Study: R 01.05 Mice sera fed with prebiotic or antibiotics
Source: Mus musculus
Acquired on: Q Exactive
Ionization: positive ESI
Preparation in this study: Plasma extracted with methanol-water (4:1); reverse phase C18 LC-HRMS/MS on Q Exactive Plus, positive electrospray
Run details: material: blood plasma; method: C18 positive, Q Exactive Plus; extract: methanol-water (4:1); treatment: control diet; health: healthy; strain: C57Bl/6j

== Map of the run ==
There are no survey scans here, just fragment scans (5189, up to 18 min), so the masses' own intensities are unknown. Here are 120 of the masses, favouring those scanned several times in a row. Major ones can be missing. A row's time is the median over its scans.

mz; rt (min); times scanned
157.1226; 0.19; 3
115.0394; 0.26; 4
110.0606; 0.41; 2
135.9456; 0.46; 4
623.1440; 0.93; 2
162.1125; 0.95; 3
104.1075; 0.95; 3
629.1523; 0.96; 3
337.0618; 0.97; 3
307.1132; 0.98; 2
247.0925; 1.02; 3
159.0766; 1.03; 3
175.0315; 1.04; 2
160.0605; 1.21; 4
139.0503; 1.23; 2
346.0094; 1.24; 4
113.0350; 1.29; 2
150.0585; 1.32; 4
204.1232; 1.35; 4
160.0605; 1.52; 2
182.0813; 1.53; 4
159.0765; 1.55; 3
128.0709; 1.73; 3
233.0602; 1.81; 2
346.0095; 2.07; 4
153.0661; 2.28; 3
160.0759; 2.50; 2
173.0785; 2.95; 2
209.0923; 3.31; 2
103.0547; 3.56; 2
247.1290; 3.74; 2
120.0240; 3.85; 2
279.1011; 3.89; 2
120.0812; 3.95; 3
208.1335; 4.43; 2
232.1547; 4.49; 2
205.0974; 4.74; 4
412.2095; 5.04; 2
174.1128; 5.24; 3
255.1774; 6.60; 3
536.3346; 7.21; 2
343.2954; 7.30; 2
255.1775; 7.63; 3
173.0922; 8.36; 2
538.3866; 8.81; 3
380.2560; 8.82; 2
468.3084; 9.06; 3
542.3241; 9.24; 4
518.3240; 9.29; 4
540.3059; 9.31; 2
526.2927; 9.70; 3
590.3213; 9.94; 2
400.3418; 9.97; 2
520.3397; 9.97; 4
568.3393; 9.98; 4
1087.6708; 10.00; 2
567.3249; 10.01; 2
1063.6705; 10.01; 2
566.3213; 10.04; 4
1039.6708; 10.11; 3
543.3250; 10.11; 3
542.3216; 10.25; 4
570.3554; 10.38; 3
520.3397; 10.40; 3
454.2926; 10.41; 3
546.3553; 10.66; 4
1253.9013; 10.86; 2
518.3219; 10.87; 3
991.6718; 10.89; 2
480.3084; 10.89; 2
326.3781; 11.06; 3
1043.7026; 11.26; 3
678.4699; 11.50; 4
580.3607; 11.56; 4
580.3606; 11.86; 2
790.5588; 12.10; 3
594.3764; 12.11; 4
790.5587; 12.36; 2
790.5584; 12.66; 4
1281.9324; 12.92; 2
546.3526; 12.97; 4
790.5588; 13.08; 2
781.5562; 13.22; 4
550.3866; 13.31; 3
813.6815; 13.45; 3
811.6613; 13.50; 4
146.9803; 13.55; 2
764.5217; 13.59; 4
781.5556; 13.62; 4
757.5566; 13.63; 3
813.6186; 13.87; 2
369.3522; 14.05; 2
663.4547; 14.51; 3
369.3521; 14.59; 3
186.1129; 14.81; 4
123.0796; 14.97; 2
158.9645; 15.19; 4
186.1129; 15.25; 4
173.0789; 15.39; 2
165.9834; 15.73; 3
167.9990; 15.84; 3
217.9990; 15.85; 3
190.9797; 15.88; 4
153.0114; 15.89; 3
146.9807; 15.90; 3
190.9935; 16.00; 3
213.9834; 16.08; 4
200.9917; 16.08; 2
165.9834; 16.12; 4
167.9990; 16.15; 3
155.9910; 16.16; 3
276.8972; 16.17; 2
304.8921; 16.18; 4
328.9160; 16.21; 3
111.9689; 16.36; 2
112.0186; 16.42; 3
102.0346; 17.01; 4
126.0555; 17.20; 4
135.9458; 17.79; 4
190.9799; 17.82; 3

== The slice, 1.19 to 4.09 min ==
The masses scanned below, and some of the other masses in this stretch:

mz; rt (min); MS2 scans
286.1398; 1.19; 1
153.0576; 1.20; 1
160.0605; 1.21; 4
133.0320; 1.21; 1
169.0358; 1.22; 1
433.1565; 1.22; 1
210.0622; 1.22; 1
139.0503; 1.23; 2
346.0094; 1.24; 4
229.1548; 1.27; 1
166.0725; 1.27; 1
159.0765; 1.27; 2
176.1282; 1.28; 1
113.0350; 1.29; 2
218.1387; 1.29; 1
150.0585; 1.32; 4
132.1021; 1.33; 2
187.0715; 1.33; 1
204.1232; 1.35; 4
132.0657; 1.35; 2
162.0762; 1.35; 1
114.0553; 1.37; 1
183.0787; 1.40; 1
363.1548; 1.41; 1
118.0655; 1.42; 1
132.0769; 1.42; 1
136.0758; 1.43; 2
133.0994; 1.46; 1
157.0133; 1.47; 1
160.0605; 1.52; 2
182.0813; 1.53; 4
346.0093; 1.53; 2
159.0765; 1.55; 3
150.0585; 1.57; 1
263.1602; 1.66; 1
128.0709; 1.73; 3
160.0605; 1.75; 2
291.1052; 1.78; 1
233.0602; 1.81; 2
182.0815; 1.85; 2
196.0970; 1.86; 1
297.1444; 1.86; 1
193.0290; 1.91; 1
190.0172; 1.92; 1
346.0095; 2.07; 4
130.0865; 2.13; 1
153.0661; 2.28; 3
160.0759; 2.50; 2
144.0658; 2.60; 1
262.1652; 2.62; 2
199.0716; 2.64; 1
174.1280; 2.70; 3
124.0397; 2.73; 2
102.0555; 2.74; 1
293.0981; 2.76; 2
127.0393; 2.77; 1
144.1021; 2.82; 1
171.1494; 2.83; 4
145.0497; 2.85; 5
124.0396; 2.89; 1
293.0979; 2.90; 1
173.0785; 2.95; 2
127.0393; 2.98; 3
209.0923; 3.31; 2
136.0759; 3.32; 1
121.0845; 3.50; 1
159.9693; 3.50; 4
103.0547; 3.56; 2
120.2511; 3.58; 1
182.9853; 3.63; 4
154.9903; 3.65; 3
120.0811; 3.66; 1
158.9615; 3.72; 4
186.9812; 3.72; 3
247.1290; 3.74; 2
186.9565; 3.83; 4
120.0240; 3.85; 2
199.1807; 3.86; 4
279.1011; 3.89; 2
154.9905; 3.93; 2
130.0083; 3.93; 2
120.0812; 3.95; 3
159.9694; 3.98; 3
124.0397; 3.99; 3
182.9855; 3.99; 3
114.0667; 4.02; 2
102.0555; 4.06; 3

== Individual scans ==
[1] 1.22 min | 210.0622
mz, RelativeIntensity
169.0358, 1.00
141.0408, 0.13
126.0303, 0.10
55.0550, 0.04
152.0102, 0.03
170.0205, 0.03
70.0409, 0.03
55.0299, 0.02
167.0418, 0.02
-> Ion formula probably C7H8N5O3+. Confidence 0.76.
Annotated peaks: 126.0303 = C4H4N3O2+ loss of C3H4N2O; 141.0408 = C4H5N4O2+ loss of C3H3NO; 169.0358 = C5H5N4O3+ loss of C2H3N

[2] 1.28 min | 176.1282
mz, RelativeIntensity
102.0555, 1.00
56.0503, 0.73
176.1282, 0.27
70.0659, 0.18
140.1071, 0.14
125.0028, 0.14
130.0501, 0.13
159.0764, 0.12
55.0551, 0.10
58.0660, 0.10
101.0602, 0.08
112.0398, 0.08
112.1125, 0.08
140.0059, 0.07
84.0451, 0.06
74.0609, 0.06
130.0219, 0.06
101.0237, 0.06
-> C8H18NO3+; most likely C8H17NO3 as [M+H]+. No structure assigned. Confidence 0.95.
Annotated peaks: 55.0551 = C4H7+; 56.0503 = C3H6N+; 58.0660 = C3H8N+; 70.0659 = C4H8N+; 74.0609 = C3H8NO+; 84.0451 = C4H6NO+; 101.0602 = C5H9O2+ loss of C3H9NO; 102.0555 = C4H8NO2+ loss of C4H10O; 112.1125 = C7H14N+ loss of CH2O2 + H2O; 140.1071 = C8H14NO+ loss of 2 H2O; 176.1282 = C8H18NO3+ precursor

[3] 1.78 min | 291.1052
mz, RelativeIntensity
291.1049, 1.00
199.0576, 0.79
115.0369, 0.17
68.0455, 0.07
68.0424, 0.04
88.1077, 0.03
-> Composition C10H20NaO8+; not identified further. Confidence 0.94. Class: Glycerolipids.
Annotated peaks: 115.0369 = C3H8NaO3+; 199.0576 = C7H12NaO5+ loss of C3H8O3; 291.1049 = C10H20NaO8+ precursor
Candidates for C10H20O8 [M+Na]+, with the chance of each: COC1C(O)C(CO)OC(OCC(O)CO)C1O: 0.22; CC1(OCC(O)CO)OC(CO)C(O)C(O)C1O: 0.11; COC1C(CO)OC(OCC(O)CO)C(O)C1O: 0.07; CC1(O)C(O)C(CO)OC(OCC(O)CO)C1O: 0.04; something else: 0.56

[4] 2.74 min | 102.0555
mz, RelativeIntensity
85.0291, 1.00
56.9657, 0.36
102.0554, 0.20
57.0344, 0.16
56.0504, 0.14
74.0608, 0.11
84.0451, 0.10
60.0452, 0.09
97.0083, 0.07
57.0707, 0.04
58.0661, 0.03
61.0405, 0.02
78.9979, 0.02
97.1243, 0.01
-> Composition C4H8NO2+; not identified further. May be an in-source fragment. Confidence 0.92.
Annotated peaks: 56.0504 = C3H6N+ loss of CH2O2; 57.0344 = C3H5O+ loss of CH3NO; 60.0452 = C2H6NO+ loss of C2H2O; 74.0608 = C3H8NO+ loss of CO; 84.0451 = C4H6NO+ loss of H2O; 85.0291 = C4H5O2+ loss of NH3; 102.0554 = C4H8NO2+ precursor

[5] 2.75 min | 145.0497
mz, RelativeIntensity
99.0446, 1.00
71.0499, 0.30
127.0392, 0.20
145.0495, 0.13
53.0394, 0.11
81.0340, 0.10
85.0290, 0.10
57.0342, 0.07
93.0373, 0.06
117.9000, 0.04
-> Composition C6H9O4+; not identified further. Confidence 1.00.
Annotated peaks: 53.0394 = C4H5+ loss of C2H4O4; 57.0342 = C3H5O+ loss of C3H4O3; 71.0499 = C4H7O+ loss of C2H2O3; 81.0340 = C5H5O+ loss of CH2O2 + H2O; 85.0290 = C4H5O2+ loss of C2H4O2; 99.0446 = C5H7O2+ loss of CH2O2; 127.0392 = C6H7O3+ loss of H2O; 145.0495 = C6H9O4+ precursor

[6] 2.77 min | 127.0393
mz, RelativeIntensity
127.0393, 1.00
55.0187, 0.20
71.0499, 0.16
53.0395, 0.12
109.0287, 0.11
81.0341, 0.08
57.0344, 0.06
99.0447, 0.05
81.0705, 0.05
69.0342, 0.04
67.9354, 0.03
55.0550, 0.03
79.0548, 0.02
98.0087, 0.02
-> Composition C6H7O3+; not identified further. Confidence 1.00. Class: Pyrans.
Annotated peaks: 53.0395 = C4H5+ loss of C2H2O3; 55.0187 = C3H3O+ loss of C3H4O2; 55.0550 = C4H7+ loss of C2O3; 57.0344 = C3H5O+ loss of C3H2O2; 69.0342 = C4H5O+ loss of C2H2O2; 71.0499 = C4H7O+ loss of C2O2; 81.0341 = C5H5O+ loss of CH2O2; 99.0447 = C5H7O2+ loss of CO; 109.0287 = C6H5O2+ loss of H2O; 127.0393 = C6H7O3+ precursor

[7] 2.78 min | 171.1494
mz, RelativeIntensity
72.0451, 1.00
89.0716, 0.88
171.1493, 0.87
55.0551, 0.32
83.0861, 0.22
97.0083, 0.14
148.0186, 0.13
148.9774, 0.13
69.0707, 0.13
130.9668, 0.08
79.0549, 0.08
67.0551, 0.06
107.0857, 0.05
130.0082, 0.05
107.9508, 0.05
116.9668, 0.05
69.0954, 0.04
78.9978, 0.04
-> C9H19N2O+; most likely C9H18N2O as [M+H]+. No structure assigned. Confidence 0.90.
Annotated peaks: 55.0551 = C4H7+; 67.0551 = C5H7+; 69.0707 = C5H9+; 72.0451 = C3H6NO+ loss of C6H13N; 79.0549 = C6H7+; 83.0861 = C6H11+ loss of C3H8N2O; 89.0716 = C3H9N2O+ loss of C6H10; 107.0857 = C8H11+; 171.1493 = C9H19N2O+ precursor
Candidates for C9H18N2O [M+H]+, with the chance of each: 3-Cyclohexyl-1,1-dimethylurea, CN(C)C(=O)NC1CCCCC1: 0.37; something else: 0.63

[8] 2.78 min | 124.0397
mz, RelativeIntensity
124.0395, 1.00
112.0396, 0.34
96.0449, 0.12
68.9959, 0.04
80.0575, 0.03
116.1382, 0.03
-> Composition C6H6NO2+; not identified further. Confidence 0.98.
Annotated peaks: 96.0449 = C5H6NO+ loss of CO; 124.0395 = C6H6NO2+ precursor
Candidates for C6H5NO2 [M+H]+, with the chance of each: 5-hydroxypyridine-2-carbaldehyde, O=Cc1ccc(O)cn1: 0.06; 3-hydroxypyridine-2-carbaldehyde, O=Cc1ncccc1O: 0.04; 4-oxo-1H-pyridine-2-carbaldehyde, O=Cc1cc(=O)cc[nH]1: 0.04; [1,3]dioxolo[4,5-b]pyridine, c1cnc2c(c1)OCO2: 0.04; something else: 0.82

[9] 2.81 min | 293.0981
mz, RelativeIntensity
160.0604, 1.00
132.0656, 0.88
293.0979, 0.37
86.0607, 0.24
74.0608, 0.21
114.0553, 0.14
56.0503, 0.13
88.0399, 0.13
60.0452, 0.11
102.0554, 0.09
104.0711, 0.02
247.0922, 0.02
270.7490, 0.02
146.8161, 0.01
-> [M+H]+, C10H16N2O8, O=C(O)CN(CCN(CC(=O)O)CC(=O)O)CC(=O)O, EDTA [level 2].
Annotated peaks: 56.0503 = C3H6N+; 60.0452 = C2H6NO+; 74.0608 = C3H8NO+; 86.0607 = C4H8NO+; 88.0399 = C3H6NO2+; 102.0554 = C4H8NO2+; 104.0711 = C4H10NO2+; 114.0553 = C5H8NO2+; 132.0656 = C5H10NO3+; 160.0604 = C6H10NO4+ (piece *CCN(CC(=O)O)CC(=O)O); 293.0979 = C10H17N2O8+ precursor

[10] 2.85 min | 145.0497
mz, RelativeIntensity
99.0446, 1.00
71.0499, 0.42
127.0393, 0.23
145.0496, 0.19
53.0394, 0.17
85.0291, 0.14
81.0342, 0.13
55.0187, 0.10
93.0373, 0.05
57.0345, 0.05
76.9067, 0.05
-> Composition C6H9O4+; not identified further. Confidence 1.00.
Annotated peaks: 53.0394 = C4H5+ loss of C2H4O4; 55.0187 = C3H3O+ loss of C3H6O3; 57.0345 = C3H5O+ loss of C3H4O3; 71.0499 = C4H7O+ loss of C2H2O3; 81.0342 = C5H5O+ loss of CH2O2 + H2O; 85.0291 = C4H5O2+ loss of C2H4O2; 99.0446 = C5H7O2+ loss of CH2O2; 127.0393 = C6H7O3+ loss of H2O; 145.0496 = C6H9O4+ precursor

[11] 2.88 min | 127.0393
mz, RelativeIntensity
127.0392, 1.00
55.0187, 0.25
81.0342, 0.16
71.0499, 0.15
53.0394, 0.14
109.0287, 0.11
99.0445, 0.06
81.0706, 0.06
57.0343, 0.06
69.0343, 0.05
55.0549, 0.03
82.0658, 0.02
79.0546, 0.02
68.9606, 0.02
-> Composition C6H7O3+; not identified further. Confidence 1.00.
Annotated peaks: 53.0394 = C4H5+ loss of C2H2O3; 55.0187 = C3H3O+ loss of C3H4O2; 55.0549 = C4H7+ loss of C2O3; 57.0343 = C3H5O+ loss of C3H2O2; 69.0343 = C4H5O+ loss of C2H2O2; 71.0499 = C4H7O+ loss of C2O2; 81.0342 = C5H5O+ loss of CH2O2; 99.0445 = C5H7O2+ loss of CO; 109.0287 = C6H5O2+ loss of H2O; 127.0392 = C6H7O3+ precursor

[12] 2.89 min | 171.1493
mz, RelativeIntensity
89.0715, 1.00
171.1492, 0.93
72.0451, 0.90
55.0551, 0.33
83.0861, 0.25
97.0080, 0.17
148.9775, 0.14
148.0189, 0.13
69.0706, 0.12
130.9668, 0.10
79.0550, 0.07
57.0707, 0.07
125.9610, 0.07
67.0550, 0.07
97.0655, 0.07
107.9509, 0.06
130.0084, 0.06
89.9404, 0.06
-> C9H19N2O+; most likely C9H18N2O as [M+H]+. No structure assigned. Confidence 0.90.
Annotated peaks: 55.0551 = C4H7+; 57.0707 = C4H9+; 67.0550 = C5H7+; 69.0706 = C5H9+; 72.0451 = C3H6NO+ loss of C6H13N; 79.0550 = C6H7+; 83.0861 = C6H11+ loss of C3H8N2O; 89.0715 = C3H9N2O+ loss of C6H10; 97.0655 = C6H9O+ loss of C3H10N2; 171.1492 = C9H19N2O+ precursor
Candidates for C9H18N2O [M+H]+, with the chance of each: 3-Cyclohexyl-1,1-dimethylurea, CN(C)C(=O)NC1CCCCC1: 0.37; something else: 0.63

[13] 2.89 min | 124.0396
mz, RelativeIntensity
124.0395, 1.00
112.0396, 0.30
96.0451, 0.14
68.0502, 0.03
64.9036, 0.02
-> Composition C6H6NO2+; not identified further. Confidence 0.98.
Annotated peaks: 68.0502 = C4H6N+ loss of C2O2; 96.0451 = C5H6NO+ loss of CO; 124.0395 = C6H6NO2+ precursor
Candidates for C6H5NO2 [M+H]+, with the chance of each: 5-hydroxypyridine-2-carbaldehyde, O=Cc1ccc(O)cn1: 0.07; 3-hydroxypyridine-2-carbaldehyde, O=Cc1ncccc1O: 0.04; 4-oxo-1H-pyridine-2-carbaldehyde, O=Cc1cc(=O)cc[nH]1: 0.04; [1,3]dioxolo[4,5-b]pyridine, c1cnc2c(c1)OCO2: 0.04; something else: 0.81

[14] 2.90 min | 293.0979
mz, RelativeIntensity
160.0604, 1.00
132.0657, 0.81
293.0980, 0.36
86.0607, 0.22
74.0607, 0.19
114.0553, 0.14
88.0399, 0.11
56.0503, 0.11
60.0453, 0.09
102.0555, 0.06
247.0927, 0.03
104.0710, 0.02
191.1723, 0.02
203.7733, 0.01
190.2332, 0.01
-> EDTA, C10H16N2O8, [M+H]+, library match (level 2). SMILES N(CCN(CC(=O)O)CC(=O)O)(CC(=O)O)CC(=O)O. Class: Organic acids and derivatives > Carboxylic acids and derivatives.
Annotated peaks: 56.0503 = C3H6N+; 60.0453 = C2H6NO+; 74.0607 = C3H8NO+; 86.0607 = C4H8NO+; 88.0399 = C3H6NO2+; 102.0555 = C4H8NO2+; 104.0710 = C4H10NO2+; 114.0553 = C5H8NO2+; 132.0657 = C5H10NO3+; 160.0604 = C6H10NO4+ (piece *CCN(CC(=O)O)CC(=O)O); 247.0927 = C9H15N2O6+ loss of CH2O2; 293.0980 = C10H17N2O8+ precursor

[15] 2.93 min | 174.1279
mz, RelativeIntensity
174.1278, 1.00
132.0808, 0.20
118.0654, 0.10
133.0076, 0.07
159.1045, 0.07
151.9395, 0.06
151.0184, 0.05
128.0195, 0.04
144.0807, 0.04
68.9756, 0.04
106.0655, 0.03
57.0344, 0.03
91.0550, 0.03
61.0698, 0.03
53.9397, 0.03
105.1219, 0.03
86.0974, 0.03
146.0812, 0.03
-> C12H16N+; most likely C12H15N as [M+H]+. No structure assigned. Confidence 0.91.
Annotated peaks: 86.0974 = C5H12N+ loss of C7H4; 91.0550 = C7H7+ loss of C5H9N; 106.0655 = C7H8N+ loss of C5H8; 118.0654 = C8H8N+ loss of C4H8; 132.0808 = C9H10N+ loss of C3H6; 144.0807 = C10H10N+ loss of C2H6; 159.1045 = C11H13N+•; 174.1278 = C12H16N+ precursor
Candidates for C12H15N [M+H]+, with the chance of each: 2,2,4-Trimethyl-1,2-dihydroquinoline, CC1=CC(C)(C)Nc2ccccc21: 0.23; 7,7-dimethyl-8,9-dihydrocyclohepta[b]pyridine, CC1(C)C=Cc2cccnc2CC1: 0.04; 1,1-dimethyl-1a,2,3,7b-tetrahydrocyclopropa[h]quinoline, CC1(C)C2CCc3cccnc3C21: 0.03; something else: 0.70

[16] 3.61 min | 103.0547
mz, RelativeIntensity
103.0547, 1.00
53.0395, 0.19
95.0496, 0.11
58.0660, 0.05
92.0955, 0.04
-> Ion formula probably C8H7+. Confidence 0.82.
Annotated peaks: 53.0395 = C4H5+ loss of C4H2; 103.0547 = C8H7+ precursor

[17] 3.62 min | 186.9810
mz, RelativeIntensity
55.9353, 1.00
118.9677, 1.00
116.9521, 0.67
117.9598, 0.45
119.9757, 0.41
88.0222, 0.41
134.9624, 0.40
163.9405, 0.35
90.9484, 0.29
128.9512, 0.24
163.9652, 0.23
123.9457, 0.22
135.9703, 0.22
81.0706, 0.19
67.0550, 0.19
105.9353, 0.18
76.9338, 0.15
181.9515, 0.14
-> Likely inorganic or metal-containing ion. Confidence 0.80.

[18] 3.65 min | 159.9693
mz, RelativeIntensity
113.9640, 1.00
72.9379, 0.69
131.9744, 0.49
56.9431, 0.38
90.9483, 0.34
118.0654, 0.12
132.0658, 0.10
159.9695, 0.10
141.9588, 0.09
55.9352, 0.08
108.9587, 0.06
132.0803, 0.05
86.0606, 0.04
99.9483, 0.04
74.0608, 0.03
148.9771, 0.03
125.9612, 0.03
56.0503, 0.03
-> Likely inorganic or metal-containing ion. Confidence 0.80.

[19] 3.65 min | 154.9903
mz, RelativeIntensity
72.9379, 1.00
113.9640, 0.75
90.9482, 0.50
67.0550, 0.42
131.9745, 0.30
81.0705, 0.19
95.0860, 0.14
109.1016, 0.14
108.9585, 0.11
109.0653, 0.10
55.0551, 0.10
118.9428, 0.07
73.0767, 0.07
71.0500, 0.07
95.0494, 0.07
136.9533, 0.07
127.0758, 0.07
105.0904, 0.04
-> Reads as iron adduct ion (FeC4H7N2O+). Confidence 0.95.

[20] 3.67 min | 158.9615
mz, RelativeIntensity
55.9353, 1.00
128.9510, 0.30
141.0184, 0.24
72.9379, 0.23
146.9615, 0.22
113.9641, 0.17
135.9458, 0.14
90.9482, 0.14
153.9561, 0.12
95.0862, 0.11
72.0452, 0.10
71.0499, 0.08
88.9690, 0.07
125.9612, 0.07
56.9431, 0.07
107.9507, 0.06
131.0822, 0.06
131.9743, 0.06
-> Likely salt cluster ion. Confidence 0.97.

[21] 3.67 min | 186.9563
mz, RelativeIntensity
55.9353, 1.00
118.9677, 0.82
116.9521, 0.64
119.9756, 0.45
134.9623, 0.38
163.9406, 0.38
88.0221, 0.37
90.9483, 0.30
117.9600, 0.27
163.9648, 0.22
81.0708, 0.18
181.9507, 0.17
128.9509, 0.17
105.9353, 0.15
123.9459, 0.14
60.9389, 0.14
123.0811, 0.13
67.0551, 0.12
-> Likely inorganic or metal-containing ion. Confidence 0.80.

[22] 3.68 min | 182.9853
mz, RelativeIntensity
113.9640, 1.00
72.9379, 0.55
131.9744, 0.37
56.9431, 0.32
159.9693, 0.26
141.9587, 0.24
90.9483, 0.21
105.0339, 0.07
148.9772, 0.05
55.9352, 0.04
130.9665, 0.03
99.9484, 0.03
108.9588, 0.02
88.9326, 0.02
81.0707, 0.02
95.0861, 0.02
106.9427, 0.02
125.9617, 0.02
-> Likely inorganic or metal-containing ion. Confidence 0.80.

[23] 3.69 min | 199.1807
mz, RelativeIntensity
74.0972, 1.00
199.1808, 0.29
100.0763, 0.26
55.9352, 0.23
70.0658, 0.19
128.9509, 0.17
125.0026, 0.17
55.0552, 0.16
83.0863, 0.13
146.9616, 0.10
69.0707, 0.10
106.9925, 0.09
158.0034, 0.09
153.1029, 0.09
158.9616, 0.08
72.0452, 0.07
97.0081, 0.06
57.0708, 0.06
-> C11H23N2O+; most likely C11H22N2O as [M+H]+. No structure assigned. Confidence 0.91. Class: Organic carbonic acids and derivatives. A better scan would help confirm this.
Annotated peaks: 55.0552 = C4H7+; 57.0708 = C4H9+; 69.0707 = C5H9+; 70.0658 = C4H8N+; 72.0452 = C3H6NO+; 74.0972 = C4H12N+; 83.0863 = C6H11+; 100.0763 = C5H10NO+ loss of C6H13N; 199.1808 = C11H23N2O+ precursor
Candidates for C11H22N2O [M+H]+, with the chance of each: 3-cyclohexyl-1,1-diethylurea, CCN(CC)C(=O)NC1CCCCC1: 0.35; 3-(cyclopentylmethyl)-1,1-diethylurea, CCN(CC)C(=O)NCC1CCCC1: 0.03; something else: 0.62

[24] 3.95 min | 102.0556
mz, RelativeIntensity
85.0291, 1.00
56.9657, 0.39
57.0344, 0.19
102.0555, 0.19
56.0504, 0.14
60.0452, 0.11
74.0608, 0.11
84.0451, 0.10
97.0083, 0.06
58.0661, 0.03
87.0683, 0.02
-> C4H8NO2+; most likely C4H7NO2 as [M+H]+. No structure assigned. Confidence 0.74.
Annotated peaks: 56.0504 = C3H6N+ loss of CH2O2; 57.0344 = C3H5O+ loss of CH3NO; 60.0452 = C2H6NO+ loss of C2H2O; 74.0608 = C3H8NO+ loss of CO; 84.0451 = C4H6NO+ loss of H2O; 85.0291 = C4H5O2+ loss of NH3; 102.0555 = C4H8NO2+ precursor
Candidates for C4H7NO2 [M+H]+, with the chance of each: Acetoacetamide, CC(=O)CC(N)=O: 0.27; something else: 0.73

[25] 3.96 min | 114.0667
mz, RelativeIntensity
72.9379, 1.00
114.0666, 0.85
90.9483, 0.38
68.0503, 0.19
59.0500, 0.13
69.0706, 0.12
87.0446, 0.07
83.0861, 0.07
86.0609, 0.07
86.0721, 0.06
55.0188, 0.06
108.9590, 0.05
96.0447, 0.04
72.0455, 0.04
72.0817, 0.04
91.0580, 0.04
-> Ion formula probably C4H8N3O+.

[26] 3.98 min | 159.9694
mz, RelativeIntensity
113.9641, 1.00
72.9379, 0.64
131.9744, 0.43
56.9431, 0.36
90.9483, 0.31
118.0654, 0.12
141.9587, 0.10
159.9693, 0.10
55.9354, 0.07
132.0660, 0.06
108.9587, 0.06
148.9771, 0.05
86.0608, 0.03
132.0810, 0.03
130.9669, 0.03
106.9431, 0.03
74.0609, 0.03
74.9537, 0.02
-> Likely inorganic or metal-containing ion. Confidence 0.80.

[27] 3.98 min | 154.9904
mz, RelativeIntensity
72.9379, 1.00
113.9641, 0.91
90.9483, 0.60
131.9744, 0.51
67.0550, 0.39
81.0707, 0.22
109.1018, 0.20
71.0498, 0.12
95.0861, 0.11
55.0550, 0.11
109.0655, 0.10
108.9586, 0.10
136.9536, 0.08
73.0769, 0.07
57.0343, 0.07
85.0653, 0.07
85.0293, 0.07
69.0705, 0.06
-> Reads as iron adduct ion (FeC4H7N2O+). Confidence 0.95.

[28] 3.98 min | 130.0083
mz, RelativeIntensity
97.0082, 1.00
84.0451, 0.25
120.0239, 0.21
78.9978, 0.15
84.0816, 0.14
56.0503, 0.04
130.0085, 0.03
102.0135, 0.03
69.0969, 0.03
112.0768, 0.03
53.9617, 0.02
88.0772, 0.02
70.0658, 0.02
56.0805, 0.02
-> Reads as aluminium adduct ion (AlC3H5NO3+). Confidence 0.52.

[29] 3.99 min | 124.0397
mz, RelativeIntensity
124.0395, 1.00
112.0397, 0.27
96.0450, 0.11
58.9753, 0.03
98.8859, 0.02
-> C6H6NO2+; most likely C6H5NO2 as [M+H]+. No structure assigned. A better scan would help confirm this. Confidence 0.78.
Annotated peaks: 96.0450 = C5H6NO+ loss of CO; 124.0395 = C6H6NO2+ precursor
Candidates for C6H5NO2 [M+H]+, with the chance of each: Picolinic acid, O=C(O)c1ccccn1: 0.09; 5-hydroxypyridine-2-carbaldehyde, O=Cc1ccc(O)cn1: 0.03; something else: 0.88

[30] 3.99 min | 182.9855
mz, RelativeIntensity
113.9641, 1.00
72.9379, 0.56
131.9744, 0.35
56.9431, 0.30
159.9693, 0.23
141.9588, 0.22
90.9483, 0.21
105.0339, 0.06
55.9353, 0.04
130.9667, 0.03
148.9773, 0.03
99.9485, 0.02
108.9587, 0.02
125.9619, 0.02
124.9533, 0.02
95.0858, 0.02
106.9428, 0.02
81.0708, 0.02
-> Likely inorganic or metal-containing ion. Confidence 0.80.

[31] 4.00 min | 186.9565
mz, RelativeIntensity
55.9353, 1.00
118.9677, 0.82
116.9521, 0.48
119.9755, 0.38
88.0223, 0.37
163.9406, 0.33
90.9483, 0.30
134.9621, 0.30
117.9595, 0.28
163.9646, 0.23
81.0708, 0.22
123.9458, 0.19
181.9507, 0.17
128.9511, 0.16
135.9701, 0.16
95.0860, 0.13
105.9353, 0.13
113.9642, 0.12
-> Likely inorganic or metal-containing ion. Confidence 0.80.

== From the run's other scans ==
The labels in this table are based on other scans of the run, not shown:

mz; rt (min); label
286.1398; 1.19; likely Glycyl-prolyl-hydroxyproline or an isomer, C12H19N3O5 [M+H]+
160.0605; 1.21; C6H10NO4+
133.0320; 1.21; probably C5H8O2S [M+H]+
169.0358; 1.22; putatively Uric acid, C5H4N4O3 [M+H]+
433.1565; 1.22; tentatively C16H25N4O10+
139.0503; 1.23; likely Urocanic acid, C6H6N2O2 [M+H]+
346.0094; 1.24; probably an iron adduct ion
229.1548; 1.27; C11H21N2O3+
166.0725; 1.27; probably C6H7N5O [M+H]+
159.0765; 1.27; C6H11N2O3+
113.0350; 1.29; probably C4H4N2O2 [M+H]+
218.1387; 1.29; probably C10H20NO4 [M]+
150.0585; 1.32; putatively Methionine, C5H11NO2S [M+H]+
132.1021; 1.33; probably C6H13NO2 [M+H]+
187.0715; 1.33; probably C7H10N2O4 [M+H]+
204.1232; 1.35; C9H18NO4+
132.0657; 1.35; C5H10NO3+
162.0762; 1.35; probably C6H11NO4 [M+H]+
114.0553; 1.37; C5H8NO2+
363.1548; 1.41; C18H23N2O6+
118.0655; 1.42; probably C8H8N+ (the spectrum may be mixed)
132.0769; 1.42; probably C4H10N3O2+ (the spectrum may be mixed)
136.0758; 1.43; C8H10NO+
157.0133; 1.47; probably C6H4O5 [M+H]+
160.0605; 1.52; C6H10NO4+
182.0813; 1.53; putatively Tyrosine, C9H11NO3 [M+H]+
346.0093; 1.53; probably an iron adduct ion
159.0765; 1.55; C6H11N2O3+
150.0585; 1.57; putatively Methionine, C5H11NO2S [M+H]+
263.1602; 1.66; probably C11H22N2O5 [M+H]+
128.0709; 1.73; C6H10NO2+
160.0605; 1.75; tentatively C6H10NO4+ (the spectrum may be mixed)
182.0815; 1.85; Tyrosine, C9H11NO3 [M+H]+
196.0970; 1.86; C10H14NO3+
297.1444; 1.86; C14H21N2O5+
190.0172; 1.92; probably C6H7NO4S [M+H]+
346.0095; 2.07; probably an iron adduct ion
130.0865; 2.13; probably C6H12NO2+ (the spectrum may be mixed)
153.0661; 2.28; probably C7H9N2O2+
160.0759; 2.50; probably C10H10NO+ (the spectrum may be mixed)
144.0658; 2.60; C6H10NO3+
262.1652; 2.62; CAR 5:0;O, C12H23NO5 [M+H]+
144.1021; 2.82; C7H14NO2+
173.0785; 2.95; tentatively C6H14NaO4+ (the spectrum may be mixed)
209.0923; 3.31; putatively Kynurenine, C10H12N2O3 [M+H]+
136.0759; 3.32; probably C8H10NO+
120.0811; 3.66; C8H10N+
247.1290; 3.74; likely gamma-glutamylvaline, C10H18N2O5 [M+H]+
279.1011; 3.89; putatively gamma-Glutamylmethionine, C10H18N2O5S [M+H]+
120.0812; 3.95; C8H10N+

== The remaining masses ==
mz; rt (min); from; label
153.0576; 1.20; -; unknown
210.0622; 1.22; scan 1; tentatively C7H8N5O3+
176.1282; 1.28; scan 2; probably C8H17NO3 [M+H]+
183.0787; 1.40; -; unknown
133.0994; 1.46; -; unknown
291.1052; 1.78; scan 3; C10H20NaO8+
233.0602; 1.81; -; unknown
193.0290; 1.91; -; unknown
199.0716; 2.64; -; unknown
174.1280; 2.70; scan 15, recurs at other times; probably C12H15N [M+H]+ (perhaps background, or a peak's tail)
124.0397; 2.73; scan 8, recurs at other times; C6H6NO2+ (perhaps background, or a peak's tail)
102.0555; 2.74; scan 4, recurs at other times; C4H8NO2+ (perhaps background, or a peak's tail)
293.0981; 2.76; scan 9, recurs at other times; putatively EDTA, C10H16N2O8 [M+H]+, usually a lab contaminant (perhaps background, or a peak's tail)
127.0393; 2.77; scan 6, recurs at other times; C6H7O3+ (perhaps background, or a peak's tail)
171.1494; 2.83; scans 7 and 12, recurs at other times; probably C9H18N2O [M+H]+ (perhaps background, or a peak's tail)
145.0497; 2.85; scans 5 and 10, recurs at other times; C6H9O4+ (perhaps background, or a peak's tail)
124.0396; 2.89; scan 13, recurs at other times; C6H6NO2+ (perhaps background, or a peak's tail)
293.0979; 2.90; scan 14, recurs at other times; putatively EDTA, C10H16N2O8 [M+H]+, usually a lab contaminant (perhaps background, or a peak's tail)
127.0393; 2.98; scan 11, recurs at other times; C6H7O3+ (perhaps background, or a peak's tail)
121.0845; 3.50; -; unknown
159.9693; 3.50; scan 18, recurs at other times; probably an inorganic or metal-containing ion (perhaps background, or a peak's tail)
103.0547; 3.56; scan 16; tentatively C8H7+
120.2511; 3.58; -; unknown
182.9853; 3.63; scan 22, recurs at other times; probably an inorganic or metal-containing ion (perhaps background, or a peak's tail)
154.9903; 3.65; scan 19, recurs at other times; probably an iron adduct ion (perhaps background, or a peak's tail)
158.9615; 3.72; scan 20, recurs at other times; probably a salt cluster ion (perhaps background, or a peak's tail)
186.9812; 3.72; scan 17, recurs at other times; probably an inorganic or metal-containing ion (perhaps background, or a peak's tail)
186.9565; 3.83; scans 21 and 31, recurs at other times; probably an inorganic or metal-containing ion (perhaps background, or a peak's tail)
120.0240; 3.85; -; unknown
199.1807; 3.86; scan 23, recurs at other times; probably C11H22N2O [M+H]+ (perhaps background, or a peak's tail)
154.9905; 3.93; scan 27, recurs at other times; probably an iron adduct ion (perhaps background, or a peak's tail)
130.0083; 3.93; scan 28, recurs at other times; probably an aluminium adduct ion (perhaps background, or a peak's tail)
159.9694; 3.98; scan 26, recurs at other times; probably an inorganic or metal-containing ion (perhaps background, or a peak's tail)
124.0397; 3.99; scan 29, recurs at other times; probably C6H5NO2 [M+H]+ (perhaps background, or a peak's tail)
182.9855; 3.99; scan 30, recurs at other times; probably an inorganic or metal-containing ion (perhaps background, or a peak's tail)
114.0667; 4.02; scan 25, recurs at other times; tentatively C4H8N3O+ (perhaps background, or a peak's tail)
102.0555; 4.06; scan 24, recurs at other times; probably C4H7NO2 [M+H]+ (perhaps background, or a peak's tail)